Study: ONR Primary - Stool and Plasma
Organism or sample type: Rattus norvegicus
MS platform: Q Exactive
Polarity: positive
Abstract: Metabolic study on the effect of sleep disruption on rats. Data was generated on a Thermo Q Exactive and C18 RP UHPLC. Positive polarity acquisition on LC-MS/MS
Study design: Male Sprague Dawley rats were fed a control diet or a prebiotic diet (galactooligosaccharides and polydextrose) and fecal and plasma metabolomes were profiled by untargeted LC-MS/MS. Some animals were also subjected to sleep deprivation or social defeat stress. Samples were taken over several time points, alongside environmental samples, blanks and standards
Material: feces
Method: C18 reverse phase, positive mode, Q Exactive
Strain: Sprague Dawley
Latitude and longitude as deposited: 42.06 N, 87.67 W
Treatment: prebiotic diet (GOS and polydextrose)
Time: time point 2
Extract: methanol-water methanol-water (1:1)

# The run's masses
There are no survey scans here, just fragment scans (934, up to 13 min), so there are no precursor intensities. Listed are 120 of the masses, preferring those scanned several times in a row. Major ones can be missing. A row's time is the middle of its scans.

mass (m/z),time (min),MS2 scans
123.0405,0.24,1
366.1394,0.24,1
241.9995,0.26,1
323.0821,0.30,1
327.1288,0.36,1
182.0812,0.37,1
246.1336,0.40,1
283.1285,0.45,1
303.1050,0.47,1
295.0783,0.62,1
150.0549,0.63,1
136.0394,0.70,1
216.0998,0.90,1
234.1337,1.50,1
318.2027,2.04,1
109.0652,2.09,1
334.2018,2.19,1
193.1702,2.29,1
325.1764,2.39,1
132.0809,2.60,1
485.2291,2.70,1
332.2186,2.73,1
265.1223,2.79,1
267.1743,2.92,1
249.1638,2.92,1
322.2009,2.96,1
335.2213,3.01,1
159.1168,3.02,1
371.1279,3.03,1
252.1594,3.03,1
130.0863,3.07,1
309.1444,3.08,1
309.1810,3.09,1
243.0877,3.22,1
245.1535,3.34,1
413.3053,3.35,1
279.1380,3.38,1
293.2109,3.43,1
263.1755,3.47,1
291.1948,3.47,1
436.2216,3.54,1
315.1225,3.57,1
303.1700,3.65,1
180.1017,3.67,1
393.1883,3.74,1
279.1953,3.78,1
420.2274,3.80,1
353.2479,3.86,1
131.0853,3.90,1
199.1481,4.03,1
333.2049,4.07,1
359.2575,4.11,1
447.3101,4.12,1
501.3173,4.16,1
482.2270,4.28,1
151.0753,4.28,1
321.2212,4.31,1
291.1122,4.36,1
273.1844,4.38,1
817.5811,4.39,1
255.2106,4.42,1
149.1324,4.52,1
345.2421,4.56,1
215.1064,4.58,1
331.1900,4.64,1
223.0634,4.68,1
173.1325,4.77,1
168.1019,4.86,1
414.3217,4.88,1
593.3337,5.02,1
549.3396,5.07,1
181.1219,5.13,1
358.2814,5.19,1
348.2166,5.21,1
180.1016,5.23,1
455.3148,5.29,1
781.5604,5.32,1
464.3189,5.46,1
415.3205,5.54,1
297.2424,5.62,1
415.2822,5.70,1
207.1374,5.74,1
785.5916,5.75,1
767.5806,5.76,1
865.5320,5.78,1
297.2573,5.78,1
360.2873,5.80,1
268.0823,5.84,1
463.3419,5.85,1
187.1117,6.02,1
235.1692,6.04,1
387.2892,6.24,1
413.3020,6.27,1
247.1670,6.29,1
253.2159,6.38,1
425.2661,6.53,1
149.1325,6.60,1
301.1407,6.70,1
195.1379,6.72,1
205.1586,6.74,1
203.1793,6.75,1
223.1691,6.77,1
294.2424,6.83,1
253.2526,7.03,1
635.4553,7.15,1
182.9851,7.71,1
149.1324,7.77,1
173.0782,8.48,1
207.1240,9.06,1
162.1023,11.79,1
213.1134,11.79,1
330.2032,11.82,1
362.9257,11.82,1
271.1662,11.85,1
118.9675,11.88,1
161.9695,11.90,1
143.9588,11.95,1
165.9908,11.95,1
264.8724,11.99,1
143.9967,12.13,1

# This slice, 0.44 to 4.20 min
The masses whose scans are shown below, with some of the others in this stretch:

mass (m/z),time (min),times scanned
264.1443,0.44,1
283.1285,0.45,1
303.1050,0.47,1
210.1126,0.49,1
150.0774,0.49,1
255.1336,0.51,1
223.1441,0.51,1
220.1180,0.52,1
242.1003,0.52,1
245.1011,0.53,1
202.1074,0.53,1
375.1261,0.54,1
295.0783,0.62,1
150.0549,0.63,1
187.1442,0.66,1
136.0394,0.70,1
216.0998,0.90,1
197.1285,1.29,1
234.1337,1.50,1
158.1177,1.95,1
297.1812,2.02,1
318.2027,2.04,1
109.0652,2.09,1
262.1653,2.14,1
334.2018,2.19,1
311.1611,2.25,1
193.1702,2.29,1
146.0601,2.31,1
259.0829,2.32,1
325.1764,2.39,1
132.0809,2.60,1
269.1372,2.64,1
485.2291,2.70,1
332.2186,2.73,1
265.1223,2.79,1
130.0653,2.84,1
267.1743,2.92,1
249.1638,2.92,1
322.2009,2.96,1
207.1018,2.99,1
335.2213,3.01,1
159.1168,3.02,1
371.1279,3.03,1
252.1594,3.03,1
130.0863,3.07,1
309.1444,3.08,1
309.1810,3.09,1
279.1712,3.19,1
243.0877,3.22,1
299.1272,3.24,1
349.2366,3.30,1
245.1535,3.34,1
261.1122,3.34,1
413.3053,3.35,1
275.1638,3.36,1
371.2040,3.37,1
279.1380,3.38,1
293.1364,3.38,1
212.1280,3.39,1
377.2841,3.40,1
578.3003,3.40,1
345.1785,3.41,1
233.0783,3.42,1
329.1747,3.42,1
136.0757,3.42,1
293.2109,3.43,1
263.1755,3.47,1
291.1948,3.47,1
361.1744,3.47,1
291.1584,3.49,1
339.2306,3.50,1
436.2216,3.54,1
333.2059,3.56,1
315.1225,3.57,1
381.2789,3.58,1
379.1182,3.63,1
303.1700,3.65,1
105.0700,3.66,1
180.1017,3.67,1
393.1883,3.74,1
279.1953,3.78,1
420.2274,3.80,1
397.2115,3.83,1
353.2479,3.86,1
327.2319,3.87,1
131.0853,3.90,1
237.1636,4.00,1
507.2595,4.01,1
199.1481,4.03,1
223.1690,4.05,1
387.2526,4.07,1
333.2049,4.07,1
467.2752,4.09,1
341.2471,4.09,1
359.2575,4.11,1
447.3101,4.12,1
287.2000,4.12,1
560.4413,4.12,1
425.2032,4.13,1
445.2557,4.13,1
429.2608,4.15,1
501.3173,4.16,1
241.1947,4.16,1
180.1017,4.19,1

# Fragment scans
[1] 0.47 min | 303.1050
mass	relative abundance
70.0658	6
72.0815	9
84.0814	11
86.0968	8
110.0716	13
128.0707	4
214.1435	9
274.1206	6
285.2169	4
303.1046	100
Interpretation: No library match. No formula scored well. Fragments with one fitting formula: 128.0707 C6H10NO2+, 110.0716 C5H8N3+, 86.0968 C5H12N+, 84.0814 C5H10N+, 70.0658 C4H8N+.

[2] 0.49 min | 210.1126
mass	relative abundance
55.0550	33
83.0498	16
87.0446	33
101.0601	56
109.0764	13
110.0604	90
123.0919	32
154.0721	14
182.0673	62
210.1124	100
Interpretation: Fragments: 110.0604 C6H8NO+, 101.0601 C5H9O2+, 87.0446 C4H7O2+, 83.0498 C5H7O+, 55.0550 C4H7+. C11H16NO3+; most likely C11H15NO3 as [M+H]+. No structure assigned. Estimated probability 0.81.

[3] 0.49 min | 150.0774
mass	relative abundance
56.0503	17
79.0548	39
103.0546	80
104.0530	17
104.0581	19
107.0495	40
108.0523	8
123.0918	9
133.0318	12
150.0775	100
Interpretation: C6H8N5+; most likely C6H7N5 as [M+H]+. No structure assigned.

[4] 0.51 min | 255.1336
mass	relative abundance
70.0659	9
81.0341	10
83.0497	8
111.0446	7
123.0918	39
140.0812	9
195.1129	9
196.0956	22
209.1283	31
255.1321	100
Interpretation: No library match. No formula scored well. Mass differences fit CH2O2 to 209.1283, C2H4O2 to 195.1129, C5H8O4 to 123.0918. Fragments with one fitting formula: 123.0918 C7H11N2+, 111.0446 C6H7O2+, 83.0497 C5H7O+, 81.0341 C5H5O+.

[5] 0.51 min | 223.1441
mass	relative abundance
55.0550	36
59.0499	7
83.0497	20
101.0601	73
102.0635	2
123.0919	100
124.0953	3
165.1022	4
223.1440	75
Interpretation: Tentative composition C12H19N2O2+. Estimated probability 0.84.

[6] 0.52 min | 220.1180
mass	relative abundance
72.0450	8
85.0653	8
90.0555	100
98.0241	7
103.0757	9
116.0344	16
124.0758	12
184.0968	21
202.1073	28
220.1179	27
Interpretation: Level 2: pantothenic acid | C9H17NO5 | [M+H]+ | CC(C)(CO)C(O)C(=O)NCCC(=O)O

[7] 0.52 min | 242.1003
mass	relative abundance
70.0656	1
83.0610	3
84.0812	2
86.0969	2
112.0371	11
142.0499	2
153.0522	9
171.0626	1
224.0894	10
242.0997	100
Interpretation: Elutes with scan 6, and together they fit one molecule, C9H17NO5, as [M+H]+ there and [M+Na]+ here. Fragments: 224.0894 C9H15NNaO4+, 153.0522 C6H10NaO3+, 112.0371 C3H7NNaO2+. Likely pantothenic acid, CC(C)(CO)C(O)C(=O)NCCC(=O)O (C9H17NO5, [M+Na]+). Estimated probability 0.85.
Candidates for C9H17NO5 [M+Na]+, with the chance of each: pantothenic acid, CC(C)(CO)C(O)C(=O)NCCC(=O)O: 85%; something else: 15%

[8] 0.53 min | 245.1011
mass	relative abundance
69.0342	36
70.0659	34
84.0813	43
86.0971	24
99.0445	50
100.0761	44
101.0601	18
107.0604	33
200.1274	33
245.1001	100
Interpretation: Tentative composition C10H14N4NaO2+. The call may need more than this one scan. Estimated probability 0.50.

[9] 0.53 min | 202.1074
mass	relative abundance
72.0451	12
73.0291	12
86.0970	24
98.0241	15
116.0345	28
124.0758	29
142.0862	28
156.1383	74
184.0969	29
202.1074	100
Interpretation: Comes out with scan 6, and together they fit one molecule, C9H17NO5, as [M+H]+ there and [M+H-H2O]+ here. Likely pantothenic acid, CC(C)(CO)C(O)C(=O)NCCC(=O)O (C9H17NO5, [M+H-H2O]+). Estimated probability 0.84. Likely class: Organooxygen compounds.
Candidates for C9H17NO5 [M+H-H2O]+, with the chance of each: pantothenic acid, CC(C)(CO)C(O)C(=O)NCCC(=O)O: 84%; something else: 16%

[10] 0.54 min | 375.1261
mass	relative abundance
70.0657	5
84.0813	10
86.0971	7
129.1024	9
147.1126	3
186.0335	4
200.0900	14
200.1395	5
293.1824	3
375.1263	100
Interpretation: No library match. No formula scored well. Fragments with one fitting formula: 147.1126 C6H15N2O2+, 129.1024 C6H13N2O+, 86.0971 C5H12N+, 84.0813 C5H10N+, 70.0657 C4H8N+.

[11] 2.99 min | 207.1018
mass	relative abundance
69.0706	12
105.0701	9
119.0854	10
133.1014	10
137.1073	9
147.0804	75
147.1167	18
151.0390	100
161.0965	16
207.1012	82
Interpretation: Composition C12H15O3+; not identified further. This scan alone may not settle the call. Estimated probability 0.97.

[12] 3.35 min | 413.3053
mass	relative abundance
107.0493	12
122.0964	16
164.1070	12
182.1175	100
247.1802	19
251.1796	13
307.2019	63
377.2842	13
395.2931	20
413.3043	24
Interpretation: Tentative composition C27H41O3+. Another ion of the same compound would help confirm this. Much of the strong signal is not assigned to this ion.

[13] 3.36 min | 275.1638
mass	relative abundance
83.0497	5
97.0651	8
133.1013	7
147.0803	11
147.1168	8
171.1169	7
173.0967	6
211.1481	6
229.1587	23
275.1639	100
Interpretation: Tentatively CC12CCCC3(OC1=O)C2CC=C1CC(=O)CCC13C or a related isomer (C17H22O3, [M+H]+). Estimated probability 0.50.
Candidates for C17H22O3 [M+H]+, with the chance of each: CC12CCCC3(OC1=O)C2CC=C1CC(=O)CCC13C: 19%; CC1(C(=O)O)CCCC2(C)C3=CC(=O)CCC3=CCC12: 7%; CC12CCC(=O)C=C1CCC1C2=CCCC1(C)C(=O)O: 6%; CC1C(=O)CCC2(C)C1=CCC1(C(=O)O)CCCC=C21: 5%; something else: 63%

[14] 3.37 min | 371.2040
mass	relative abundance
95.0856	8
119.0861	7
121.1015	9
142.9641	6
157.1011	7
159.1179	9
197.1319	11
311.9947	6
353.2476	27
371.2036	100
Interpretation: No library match. No formula scored well. Fragments with one fitting formula: 157.1011 C12H13+, 121.1015 C9H13+, 119.0861 C9H11+, 95.0856 C7H11+.

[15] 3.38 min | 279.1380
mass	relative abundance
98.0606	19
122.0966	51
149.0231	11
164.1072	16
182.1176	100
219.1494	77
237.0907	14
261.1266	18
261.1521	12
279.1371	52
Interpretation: Composition C19H19O2+; not identified further. This scan alone may not settle the call. Much of the strong signal is not assigned to this ion.

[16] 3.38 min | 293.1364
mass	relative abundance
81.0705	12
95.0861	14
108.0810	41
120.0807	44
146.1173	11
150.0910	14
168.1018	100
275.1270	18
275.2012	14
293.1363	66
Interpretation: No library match. No formula scored well. Mass differences fit H2O to 275.1270. Fragments with one fitting formula: 146.1173 C7H16NO2+, 120.0807 C8H10N+, 108.0810 C7H10N+, 95.0861 C7H11+, 81.0705 C6H9+.

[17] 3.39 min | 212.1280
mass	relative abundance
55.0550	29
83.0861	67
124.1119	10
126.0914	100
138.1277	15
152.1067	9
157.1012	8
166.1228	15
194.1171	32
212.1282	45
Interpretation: C11H18NO3+; most likely C11H17NO3 as [M+H]+. No structure assigned. Estimated probability 0.84.

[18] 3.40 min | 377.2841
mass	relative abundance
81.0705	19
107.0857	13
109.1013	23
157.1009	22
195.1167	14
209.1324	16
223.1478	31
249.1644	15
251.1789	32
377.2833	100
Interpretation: Fragments: 223.1478 C17H19+, 157.1009 C12H13+, 109.1013 C8H13+. C27H37O+; most likely C27H40O3 as [M+H-2H2O]+. No structure assigned. Estimated probability 0.72.
Candidates for C27H40O3 [M+H-2H2O]+, with the chance of each: Calcipotriol, C=C1C(=CC=C2CCCC3(C)C2CCC3C(C)C=CC(O)C2CC2)CC(O)CC1O: 37%; CC(C=CC(O)C1CC1)C1CCC2C3=CC=C4CC(O)CC(O)C4(C)C3CCC21C: 16%; something else: 47%

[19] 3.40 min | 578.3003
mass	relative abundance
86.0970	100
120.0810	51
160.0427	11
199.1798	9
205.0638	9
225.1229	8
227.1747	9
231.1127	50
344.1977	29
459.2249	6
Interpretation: Fragments: 231.1127 C13H15N2O2+, 160.0427 C6H10NO2S+, 120.0810 C8H10N+, 86.0970 C5H12N+. Tentative composition C28H44N5O6S+. Estimated probability 0.65.

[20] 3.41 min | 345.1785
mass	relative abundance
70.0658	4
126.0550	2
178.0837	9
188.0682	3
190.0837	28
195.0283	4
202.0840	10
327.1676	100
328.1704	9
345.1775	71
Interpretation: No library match. Tentative formulas, best first: C17H26N2NaO4+ 0.31. Mass differences fit H2O to 327.1676.

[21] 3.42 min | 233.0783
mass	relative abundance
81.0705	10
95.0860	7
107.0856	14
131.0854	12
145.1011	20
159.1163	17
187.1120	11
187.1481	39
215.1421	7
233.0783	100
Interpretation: C11H14NaO4+; most likely C11H14O4 as [M+Na]+. No structure assigned. Estimated probability 0.83.
Candidates for C11H14O4 [M+Na]+, with the chance of each: COc1ccc(CCC(=O)O)cc1OC: 13%; something else: 87%

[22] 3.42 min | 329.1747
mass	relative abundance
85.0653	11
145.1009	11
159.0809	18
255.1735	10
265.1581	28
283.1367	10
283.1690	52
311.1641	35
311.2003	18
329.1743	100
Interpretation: C20H25O4+; most likely C20H24O4 as [M+H]+. No structure assigned. Estimated probability 0.82.

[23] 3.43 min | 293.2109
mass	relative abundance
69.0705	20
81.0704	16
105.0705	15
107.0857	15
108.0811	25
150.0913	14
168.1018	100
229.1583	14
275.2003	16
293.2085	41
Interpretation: Fragment formulas: 275.2003 C18H27O2+, 229.1583 C16H21O+, 107.0857 C8H11+, 105.0705 C8H9+, 81.0704 C6H9+, 69.0705 C5H9+. Composition C18H29O3+; not identified further.

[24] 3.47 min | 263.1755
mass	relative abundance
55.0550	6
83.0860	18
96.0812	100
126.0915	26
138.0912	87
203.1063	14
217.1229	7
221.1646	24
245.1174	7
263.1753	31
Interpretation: Tentative composition C15H23N2O2+. Estimated probability 0.58.

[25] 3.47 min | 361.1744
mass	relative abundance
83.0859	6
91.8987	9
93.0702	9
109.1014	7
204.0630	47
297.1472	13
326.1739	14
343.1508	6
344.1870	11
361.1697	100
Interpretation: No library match. No formula scored well. Fragments with one fitting formula: 109.1014 C8H13+, 93.0702 C7H9+, 83.0859 C6H11+.

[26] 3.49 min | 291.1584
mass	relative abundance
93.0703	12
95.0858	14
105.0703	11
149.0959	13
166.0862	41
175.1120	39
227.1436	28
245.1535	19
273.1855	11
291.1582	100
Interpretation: Tentative composition C17H23O4+. Estimated probability 0.72.

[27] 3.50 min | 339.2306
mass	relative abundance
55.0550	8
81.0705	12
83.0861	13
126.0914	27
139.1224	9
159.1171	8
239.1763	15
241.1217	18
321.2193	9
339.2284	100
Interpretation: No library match. No formula scored well. Fragments with one fitting formula: 159.1171 C12H15+, 126.0914 C7H12NO+, 83.0861 C6H11+, 81.0705 C6H9+.

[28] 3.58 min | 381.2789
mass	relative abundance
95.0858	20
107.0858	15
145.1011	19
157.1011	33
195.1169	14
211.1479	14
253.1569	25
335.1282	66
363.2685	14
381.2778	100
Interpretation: Composition C26H37O2+; not identified further. Estimated probability 0.99.

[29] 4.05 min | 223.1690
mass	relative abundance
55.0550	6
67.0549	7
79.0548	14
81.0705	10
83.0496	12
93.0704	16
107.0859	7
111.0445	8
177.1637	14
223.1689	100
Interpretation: C14H23O2+; most likely C14H22O2 as [M+H]+. No structure assigned. Estimated probability 0.70.

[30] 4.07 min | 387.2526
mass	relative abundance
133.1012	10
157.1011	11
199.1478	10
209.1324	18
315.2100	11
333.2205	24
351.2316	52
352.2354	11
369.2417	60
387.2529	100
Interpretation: Fragments: 351.2316 C24H31O2+, 209.1324 C16H17+. Composition C24H35O4+; not identified further. Estimated probability 1.00. Likely class: Steroids and steroid derivatives.

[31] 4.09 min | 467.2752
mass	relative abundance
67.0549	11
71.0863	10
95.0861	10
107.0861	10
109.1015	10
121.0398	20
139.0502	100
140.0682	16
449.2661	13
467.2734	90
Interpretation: Tentative composition C24H39N2O7+. This scan alone may not settle the call. Estimated probability 0.75.

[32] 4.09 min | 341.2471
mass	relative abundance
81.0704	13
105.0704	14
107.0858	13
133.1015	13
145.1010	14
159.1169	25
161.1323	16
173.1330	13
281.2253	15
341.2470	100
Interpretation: Peaks explained: 161.1323 C12H17+, 159.1169 C12H15+. C23H33O2+; most likely C23H36O4 as [M+H-2H2O]+. No structure assigned. Estimated probability 0.83. Likely class: Steroids and steroid derivatives.

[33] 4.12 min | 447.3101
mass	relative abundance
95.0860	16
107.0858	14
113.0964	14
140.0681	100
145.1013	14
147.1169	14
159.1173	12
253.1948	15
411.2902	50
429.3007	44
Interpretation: Assigned product ions: 429.3007 C27H41O4+, 411.2902 C27H39O3+, 253.1948 C19H25+, 145.1013 C11H13+, 107.0858 C8H11+, 95.0860 C7H11+. Composition C27H43O5+; not identified further. Estimated probability 0.98.

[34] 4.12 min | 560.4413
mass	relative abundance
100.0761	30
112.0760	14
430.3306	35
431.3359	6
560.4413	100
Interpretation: Fragment formulas: 112.0760 C6H10NO+, 100.0761 C5H10NO+. C33H58N3O4+; most likely C33H57N3O4 as [M+H]+. No structure assigned. Estimated probability 0.77.
Candidates for C33H57N3O4 [M+H]+, with the chance of each: CC(=O)NCCCCNCCCNC(=O)CC=C(C)C1CCC2C3C(O)CC4CC(O)CCC4(C)C3CCC12C (in silico): 17%; something else: 83%

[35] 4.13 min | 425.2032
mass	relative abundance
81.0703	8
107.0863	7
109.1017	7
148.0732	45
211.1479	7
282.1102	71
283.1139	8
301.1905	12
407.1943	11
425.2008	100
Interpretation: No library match. No formula scored well. Mass differences fit H2O to 407.1943. Fragments with one fitting formula: 109.1017 C8H13+, 81.0703 C6H9+.

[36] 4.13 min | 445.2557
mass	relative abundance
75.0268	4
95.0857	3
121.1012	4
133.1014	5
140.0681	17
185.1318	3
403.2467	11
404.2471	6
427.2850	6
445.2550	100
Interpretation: Tentative composition C24H38NaO6+. This scan alone may not settle the call.

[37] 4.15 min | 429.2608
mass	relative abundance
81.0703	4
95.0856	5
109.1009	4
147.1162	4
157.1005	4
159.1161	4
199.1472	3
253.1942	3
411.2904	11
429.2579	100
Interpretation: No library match. No formula scored well. Fragments with one fitting formula: 109.1009 C8H13+, 95.0856 C7H11+, 81.0703 C6H9+.

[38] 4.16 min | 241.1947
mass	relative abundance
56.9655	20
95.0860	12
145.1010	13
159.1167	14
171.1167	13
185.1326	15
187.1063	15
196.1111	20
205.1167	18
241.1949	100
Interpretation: Tentative composition C18H25+. Estimated probability 0.82.

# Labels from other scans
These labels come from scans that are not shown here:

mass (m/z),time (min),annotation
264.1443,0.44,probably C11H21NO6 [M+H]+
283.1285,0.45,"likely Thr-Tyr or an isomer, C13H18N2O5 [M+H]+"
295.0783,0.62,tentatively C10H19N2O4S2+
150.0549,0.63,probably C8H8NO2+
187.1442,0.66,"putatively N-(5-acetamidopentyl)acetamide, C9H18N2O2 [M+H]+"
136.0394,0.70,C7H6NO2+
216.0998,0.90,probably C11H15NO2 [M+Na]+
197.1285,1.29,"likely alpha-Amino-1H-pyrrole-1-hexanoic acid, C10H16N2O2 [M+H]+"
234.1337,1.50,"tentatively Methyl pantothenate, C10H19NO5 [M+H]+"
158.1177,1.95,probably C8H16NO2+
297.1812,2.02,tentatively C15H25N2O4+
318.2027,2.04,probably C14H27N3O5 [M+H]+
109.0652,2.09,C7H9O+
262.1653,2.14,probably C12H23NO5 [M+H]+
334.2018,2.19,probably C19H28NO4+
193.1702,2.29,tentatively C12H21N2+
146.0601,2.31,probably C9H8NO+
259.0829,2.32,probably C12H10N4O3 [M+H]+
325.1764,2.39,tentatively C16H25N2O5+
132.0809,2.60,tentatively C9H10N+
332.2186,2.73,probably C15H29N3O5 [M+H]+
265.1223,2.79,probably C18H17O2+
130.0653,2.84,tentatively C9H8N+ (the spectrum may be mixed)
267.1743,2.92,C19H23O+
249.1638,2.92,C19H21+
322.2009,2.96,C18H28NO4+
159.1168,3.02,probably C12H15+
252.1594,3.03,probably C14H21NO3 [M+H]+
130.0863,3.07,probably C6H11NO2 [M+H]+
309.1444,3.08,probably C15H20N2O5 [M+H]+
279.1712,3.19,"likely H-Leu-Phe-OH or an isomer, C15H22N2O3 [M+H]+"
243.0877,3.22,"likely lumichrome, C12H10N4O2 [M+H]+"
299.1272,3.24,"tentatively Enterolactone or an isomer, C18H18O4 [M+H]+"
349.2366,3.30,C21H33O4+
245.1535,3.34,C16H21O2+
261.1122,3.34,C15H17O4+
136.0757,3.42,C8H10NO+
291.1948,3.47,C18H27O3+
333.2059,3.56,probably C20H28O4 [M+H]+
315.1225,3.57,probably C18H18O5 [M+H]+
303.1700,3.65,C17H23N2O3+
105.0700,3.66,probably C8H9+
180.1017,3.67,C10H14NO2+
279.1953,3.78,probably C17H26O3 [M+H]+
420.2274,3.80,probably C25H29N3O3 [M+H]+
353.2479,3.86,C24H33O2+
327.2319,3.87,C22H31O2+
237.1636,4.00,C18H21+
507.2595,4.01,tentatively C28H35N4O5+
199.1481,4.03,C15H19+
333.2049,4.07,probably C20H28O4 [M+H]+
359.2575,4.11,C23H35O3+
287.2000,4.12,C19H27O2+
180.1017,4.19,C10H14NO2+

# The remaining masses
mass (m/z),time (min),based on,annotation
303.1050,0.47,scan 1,unknown
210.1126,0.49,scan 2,probably C11H15NO3 [M+H]+
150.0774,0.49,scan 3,probably C6H7N5 [M+H]+
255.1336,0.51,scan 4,unknown
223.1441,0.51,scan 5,tentatively C12H19N2O2+
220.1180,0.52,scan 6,"putatively pantothenic acid, C9H17NO5 [M+H]+"
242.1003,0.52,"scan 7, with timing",probably [M+Na]+ of the molecule that gives 220.1180 (putatively pantothenic acid)
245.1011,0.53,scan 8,tentatively C10H14N4NaO2+
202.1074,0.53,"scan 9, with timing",probably [M+H-H2O]+ of the molecule that gives 220.1180 (putatively pantothenic acid)
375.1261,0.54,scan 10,unknown
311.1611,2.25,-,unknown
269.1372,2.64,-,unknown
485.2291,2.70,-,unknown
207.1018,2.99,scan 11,probably C12H15O3+
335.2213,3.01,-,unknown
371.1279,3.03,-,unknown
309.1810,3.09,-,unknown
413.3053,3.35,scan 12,tentatively C27H41O3+ (the spectrum may be mixed)
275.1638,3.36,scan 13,"tentatively CC12CCCC3(OC1=O)C2CC=C1CC(=O)CCC13C or an isomer, C17H22O3 [M+H]+"
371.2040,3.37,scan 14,unknown
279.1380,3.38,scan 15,probably C19H19O2+ (the spectrum may be mixed)
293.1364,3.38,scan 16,unknown
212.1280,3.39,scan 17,probably C11H17NO3 [M+H]+
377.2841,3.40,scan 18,probably C27H40O3 [M+H-2H2O]+
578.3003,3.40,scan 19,tentatively C28H44N5O6S+
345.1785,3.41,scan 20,unknown
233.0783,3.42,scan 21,probably C11H14O4 [M+Na]+
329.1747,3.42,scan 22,probably C20H24O4 [M+H]+
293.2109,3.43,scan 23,probably C18H29O3+
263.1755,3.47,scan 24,tentatively C15H23N2O2+
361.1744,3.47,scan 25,unknown
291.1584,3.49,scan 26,tentatively C17H23O4+
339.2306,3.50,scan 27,unknown
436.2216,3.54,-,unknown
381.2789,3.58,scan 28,C26H37O2+
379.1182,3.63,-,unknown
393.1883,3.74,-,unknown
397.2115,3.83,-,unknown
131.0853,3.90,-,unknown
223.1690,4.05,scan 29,probably C14H22O2 [M+H]+
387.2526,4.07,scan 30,C24H35O4+
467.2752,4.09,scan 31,tentatively C24H39N2O7+
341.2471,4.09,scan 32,probably C23H36O4 [M+H-2H2O]+
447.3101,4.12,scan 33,C27H43O5+
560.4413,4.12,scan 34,probably C33H57N3O4 [M+H]+
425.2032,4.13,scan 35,unknown
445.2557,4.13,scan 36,tentatively C24H38NaO6+
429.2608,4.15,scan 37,unknown
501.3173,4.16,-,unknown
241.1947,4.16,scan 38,tentatively C18H25+

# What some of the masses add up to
- At 0.52 min, 3 masses probably come from one molecule, putatively pantothenic acid (C9H17NO5): 220.1180 [M+H]+, 242.1003 [M+Na]+ and 202.1074 [M+H-H2O]+.